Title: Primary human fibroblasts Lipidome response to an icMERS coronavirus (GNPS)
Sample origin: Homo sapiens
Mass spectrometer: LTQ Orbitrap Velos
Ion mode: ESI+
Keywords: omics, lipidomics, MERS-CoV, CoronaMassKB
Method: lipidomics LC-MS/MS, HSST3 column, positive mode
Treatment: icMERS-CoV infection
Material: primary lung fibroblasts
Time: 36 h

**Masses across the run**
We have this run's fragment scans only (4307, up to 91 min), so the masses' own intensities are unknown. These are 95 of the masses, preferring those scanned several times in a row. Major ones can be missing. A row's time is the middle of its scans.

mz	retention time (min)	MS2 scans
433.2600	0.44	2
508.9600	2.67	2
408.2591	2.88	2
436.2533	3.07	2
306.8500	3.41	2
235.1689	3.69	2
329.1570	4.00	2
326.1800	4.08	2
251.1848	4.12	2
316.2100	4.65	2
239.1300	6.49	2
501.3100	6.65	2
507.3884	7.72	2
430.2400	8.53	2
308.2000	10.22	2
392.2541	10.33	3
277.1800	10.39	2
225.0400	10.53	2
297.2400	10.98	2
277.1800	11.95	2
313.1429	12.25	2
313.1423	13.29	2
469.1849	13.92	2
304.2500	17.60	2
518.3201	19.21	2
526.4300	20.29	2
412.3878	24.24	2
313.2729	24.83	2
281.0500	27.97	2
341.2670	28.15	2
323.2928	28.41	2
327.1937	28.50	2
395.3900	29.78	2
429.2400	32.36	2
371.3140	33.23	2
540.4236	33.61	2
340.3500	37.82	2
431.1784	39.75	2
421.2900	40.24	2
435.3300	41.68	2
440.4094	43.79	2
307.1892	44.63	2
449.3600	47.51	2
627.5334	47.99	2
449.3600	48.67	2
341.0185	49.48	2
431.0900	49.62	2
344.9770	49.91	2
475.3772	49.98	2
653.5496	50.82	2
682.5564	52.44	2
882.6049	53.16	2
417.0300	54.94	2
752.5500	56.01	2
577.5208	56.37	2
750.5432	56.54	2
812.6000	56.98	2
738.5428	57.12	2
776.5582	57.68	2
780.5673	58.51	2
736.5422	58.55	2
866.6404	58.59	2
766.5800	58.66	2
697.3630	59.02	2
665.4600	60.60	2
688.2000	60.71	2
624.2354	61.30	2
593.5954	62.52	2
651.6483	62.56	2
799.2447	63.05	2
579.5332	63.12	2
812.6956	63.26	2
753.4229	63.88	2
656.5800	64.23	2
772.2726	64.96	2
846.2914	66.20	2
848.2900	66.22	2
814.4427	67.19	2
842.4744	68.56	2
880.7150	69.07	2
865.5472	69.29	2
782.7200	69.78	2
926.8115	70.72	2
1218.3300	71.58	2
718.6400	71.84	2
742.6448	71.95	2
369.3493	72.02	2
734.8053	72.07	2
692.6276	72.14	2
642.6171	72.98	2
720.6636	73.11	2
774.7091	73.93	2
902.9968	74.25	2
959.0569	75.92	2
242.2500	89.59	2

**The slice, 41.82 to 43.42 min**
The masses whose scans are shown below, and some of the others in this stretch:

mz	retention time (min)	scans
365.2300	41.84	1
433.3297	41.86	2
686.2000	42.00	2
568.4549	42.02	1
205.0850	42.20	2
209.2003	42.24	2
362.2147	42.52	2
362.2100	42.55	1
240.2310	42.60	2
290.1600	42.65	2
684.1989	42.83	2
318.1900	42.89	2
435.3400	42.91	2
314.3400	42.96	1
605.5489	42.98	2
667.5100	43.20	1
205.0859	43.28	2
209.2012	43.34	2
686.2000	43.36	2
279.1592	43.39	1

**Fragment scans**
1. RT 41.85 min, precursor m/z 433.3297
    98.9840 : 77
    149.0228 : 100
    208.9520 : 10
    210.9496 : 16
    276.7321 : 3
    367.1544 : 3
Best ion formula, uncertain: C27H45O4+. Some main peaks are unassigned, so the spectrum may be mixed.

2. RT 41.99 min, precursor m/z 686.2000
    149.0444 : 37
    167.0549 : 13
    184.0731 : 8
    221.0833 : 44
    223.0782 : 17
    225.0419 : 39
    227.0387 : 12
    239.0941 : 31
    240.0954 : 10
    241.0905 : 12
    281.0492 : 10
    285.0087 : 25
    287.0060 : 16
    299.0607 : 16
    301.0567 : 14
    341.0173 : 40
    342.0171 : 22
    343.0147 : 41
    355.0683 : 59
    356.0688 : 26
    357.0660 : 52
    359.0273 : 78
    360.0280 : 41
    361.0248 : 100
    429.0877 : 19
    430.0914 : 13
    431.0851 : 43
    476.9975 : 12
Likely siloxane background ion. Estimated probability 0.95.

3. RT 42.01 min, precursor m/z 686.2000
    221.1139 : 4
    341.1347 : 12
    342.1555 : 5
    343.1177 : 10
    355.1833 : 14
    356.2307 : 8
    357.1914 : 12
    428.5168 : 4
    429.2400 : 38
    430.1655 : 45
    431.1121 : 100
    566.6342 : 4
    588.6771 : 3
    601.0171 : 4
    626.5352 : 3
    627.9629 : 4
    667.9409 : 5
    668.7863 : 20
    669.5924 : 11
Likely siloxane background ion. A better scan would help confirm this. Estimated probability 0.93.

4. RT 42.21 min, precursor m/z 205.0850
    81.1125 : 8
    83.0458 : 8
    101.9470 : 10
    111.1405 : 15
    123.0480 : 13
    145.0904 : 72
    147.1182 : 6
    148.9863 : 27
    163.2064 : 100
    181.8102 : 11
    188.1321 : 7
Best ion formula, uncertain: C12H13O3+. A better scan would help confirm this. Some main peaks are unassigned, so the spectrum may be mixed.

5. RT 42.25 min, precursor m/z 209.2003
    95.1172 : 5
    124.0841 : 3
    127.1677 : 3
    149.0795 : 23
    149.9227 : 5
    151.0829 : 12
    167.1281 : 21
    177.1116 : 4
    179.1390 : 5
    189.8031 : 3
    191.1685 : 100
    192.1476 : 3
Ion formula C13H25N2+; adduct and structure open. A better scan would help confirm this.

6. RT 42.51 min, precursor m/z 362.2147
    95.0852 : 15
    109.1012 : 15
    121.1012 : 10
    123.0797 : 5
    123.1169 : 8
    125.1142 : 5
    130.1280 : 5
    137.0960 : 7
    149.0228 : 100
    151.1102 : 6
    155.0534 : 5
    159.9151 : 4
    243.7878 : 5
Low-mass fragments fit 123.1169 C9H15+, 121.1012 C9H13+, 109.1012 C8H13+, 95.0852 C7H11+. No confident formula. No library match.

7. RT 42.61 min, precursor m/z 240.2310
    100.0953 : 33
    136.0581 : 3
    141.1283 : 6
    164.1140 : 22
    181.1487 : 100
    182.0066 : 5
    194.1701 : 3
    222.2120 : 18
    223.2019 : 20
Best ion formula, uncertain: C15H30NO+. A better scan would help confirm this. Some main peaks are unassigned, so the spectrum may be mixed.

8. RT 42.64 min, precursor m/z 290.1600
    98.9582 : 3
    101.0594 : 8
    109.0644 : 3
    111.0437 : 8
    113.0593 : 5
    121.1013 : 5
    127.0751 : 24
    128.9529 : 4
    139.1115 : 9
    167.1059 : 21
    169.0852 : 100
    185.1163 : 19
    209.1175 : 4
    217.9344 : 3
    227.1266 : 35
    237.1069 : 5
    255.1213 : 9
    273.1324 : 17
Ion C13H24NO6+, likely [M+NH4]+ of C13H20O6; structure open. Estimated probability 0.83.
Peak formulas, by exact mass:
  273.1324 C13H21O6+ loss of NH3
  255.1213 C13H19O5+ loss of H2O + NH3
  227.1266 C12H19O4+ loss of CH5NO2
  209.1175 C12H17O3+
  185.1163 C10H17O3+
  169.0852 C9H13O3+
  167.1059 C10H15O2+
  139.1115 C9H15O+
  127.0751 C7H11O2+
  121.1013 C9H13+
  113.0593 C6H9O2+
  111.0437 C6H7O2+
  101.0594 C5H9O2+

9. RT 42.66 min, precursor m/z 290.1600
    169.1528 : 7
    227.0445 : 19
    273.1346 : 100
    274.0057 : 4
Ion C13H24NO6+, likely [M+NH4]+ of C13H20O6; structure open. A better scan would help confirm this. Estimated probability 0.79.
Peak formulas, by exact mass:
  273.1346 C13H21O6+ loss of NH3

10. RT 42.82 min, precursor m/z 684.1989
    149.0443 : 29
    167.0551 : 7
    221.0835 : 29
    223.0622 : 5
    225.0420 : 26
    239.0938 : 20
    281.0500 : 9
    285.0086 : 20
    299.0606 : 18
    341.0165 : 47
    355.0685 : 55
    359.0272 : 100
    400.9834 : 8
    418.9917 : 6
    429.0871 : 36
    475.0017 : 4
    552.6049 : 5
Likely siloxane background ion. Estimated probability 0.95.

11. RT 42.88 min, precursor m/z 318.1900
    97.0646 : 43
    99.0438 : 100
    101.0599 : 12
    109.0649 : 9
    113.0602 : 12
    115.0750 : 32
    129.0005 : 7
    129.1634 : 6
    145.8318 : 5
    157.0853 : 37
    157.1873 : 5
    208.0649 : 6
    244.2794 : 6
Ion C15H28NO6+, likely [M+NH4]+ of C15H24O6; structure open. Estimated probability 0.91.
Peak formulas, by exact mass:
  157.0853 C8H13O3+
  129.1634 C9H21+
  115.0750 C6H11O2+
  113.0602 C6H9O2+
  109.0649 C7H9O+
  101.0599 C5H9O2+
  99.0438 C5H7O2+
  97.0646 C6H9O+

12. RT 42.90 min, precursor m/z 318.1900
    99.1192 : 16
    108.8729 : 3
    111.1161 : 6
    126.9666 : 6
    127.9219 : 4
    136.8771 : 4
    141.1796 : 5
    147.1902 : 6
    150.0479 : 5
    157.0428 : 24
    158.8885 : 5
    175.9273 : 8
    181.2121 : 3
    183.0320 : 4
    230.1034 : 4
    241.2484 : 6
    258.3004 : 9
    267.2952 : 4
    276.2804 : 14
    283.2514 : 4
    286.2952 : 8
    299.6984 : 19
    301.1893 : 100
Ion formula C15H28NO6+; adduct and structure open. A better scan would help confirm this. Estimated probability 0.97.
Peak formulas, by exact mass:
  230.1034 C10H16NO5+ loss of C5H12O
  111.1161 C8H15+

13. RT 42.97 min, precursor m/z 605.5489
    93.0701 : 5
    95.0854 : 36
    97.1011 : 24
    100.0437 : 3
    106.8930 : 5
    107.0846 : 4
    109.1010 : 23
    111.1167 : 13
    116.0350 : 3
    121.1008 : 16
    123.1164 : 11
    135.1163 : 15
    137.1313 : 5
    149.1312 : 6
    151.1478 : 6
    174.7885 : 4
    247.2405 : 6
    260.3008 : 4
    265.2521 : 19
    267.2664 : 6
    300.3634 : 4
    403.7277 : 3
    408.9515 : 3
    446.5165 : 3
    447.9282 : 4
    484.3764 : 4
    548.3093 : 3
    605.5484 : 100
Ion C39H73O4+, likely [M+H-H2O]+ of C39H74O5; structure open. Estimated probability 0.91. Class: Glycerolipids.
Peak formulas, by exact mass:
  605.5484 precursor
  267.2664 C18H35O+
  265.2521 C18H33O+
  247.2405 C18H31+
  151.1478 C11H19+
  149.1312 C11H17+
  137.1313 C10H17+
  135.1163 C10H15+
  123.1164 C9H15+
  121.1008 C9H13+
  111.1167 C8H15+
  109.1010 C8H13+
  107.0846 C8H11+
  97.1011 C7H13+
  95.0854 C7H11+
  93.0701 C7H9+

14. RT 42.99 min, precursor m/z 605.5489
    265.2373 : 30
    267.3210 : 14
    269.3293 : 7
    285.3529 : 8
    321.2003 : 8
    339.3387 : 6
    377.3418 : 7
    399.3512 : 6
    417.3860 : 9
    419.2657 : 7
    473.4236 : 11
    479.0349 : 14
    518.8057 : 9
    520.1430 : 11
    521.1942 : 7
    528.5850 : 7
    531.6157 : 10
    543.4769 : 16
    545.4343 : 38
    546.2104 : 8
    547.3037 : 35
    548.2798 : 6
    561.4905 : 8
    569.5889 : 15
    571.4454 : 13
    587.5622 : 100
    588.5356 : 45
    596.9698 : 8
Ion formula C39H73O4+; adduct and structure open. A better scan would help confirm this. Some main peaks are unassigned, so the spectrum may be mixed.

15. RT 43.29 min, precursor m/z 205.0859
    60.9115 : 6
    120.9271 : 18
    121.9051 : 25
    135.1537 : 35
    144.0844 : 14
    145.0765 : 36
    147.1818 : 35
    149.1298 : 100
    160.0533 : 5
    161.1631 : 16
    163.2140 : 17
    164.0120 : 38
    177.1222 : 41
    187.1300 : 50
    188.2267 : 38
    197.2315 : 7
Ion formula C12H13O3+; adduct and structure open. A better scan would help confirm this. Some main peaks are unassigned, so the spectrum may be mixed.

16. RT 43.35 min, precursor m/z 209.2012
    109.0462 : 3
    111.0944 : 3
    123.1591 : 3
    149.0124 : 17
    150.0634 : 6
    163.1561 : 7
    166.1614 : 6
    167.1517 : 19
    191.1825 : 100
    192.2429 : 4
Ion formula C13H25N2+; adduct and structure open. A better scan would help confirm this. Some main peaks are unassigned, so the spectrum may be mixed.

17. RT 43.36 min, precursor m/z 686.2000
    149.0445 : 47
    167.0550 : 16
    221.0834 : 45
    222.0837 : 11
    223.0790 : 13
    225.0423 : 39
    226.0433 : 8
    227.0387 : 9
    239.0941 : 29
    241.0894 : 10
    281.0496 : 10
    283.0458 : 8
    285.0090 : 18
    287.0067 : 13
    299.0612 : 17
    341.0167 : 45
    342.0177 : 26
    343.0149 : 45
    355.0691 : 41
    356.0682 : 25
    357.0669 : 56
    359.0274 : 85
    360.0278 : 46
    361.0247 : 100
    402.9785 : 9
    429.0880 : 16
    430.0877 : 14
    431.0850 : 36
Likely siloxane background ion. Estimated probability 0.95.

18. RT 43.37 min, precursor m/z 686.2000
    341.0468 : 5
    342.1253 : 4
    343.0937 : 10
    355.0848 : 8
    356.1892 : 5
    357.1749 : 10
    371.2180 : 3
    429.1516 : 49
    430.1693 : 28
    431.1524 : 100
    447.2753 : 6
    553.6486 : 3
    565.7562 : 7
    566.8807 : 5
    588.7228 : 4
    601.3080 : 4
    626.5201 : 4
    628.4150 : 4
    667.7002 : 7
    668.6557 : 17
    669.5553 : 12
Likely siloxane background ion. A better scan would help confirm this. Estimated probability 0.93.

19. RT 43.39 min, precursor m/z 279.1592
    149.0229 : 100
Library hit: Dibutyl phthalate; C16H22O4; [M+H]+; CCCCOC(=O)c1ccccc1C(=O)OCCCC. Isomers are not excluded. Compound class: Benzenoids / Benzene and substituted derivatives.
Peak formulas, by exact mass:
  149.0229 C8H5O3+

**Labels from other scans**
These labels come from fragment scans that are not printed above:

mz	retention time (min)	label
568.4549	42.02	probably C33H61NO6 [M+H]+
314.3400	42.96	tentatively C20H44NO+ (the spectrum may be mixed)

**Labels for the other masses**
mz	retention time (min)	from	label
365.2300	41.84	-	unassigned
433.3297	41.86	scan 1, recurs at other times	tentatively C27H45O4+ (the spectrum may be mixed) (perhaps background, or a peak's tail)
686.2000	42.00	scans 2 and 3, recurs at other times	probably a siloxane background ion (perhaps background, or a peak's tail)
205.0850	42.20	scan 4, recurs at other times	tentatively C12H13O3+ (the spectrum may be mixed) (perhaps background, or a peak's tail)
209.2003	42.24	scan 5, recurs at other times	probably C13H25N2+ (perhaps background, or a peak's tail)
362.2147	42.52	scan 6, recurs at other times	unassigned (perhaps background, or a peak's tail)
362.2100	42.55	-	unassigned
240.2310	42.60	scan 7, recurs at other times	tentatively C15H30NO+ (the spectrum may be mixed) (perhaps background, or a peak's tail)
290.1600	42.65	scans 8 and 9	probably C13H20O6 [M+NH4]+
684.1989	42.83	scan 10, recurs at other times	probably a siloxane background ion (perhaps background, or a peak's tail)
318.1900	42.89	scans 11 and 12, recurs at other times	probably C15H24O6 [M+NH4]+ (perhaps background, or a peak's tail)
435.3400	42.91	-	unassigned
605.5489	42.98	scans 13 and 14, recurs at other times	probably C39H74O5 [M+H-H2O]+ (perhaps background, or a peak's tail)
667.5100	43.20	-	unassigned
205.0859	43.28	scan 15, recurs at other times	probably C12H13O3+ (the spectrum may be mixed) (perhaps background, or a peak's tail)
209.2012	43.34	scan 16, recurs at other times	probably C13H25N2+ (the spectrum may be mixed) (perhaps background, or a peak's tail)
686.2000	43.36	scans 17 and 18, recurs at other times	probably a siloxane background ion (perhaps background, or a peak's tail)
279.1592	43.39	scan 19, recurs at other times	putatively Dibutyl phthalate or an isomer, C16H22O4 [M+H]+, usually a lab contaminant (perhaps background, or a peak's tail)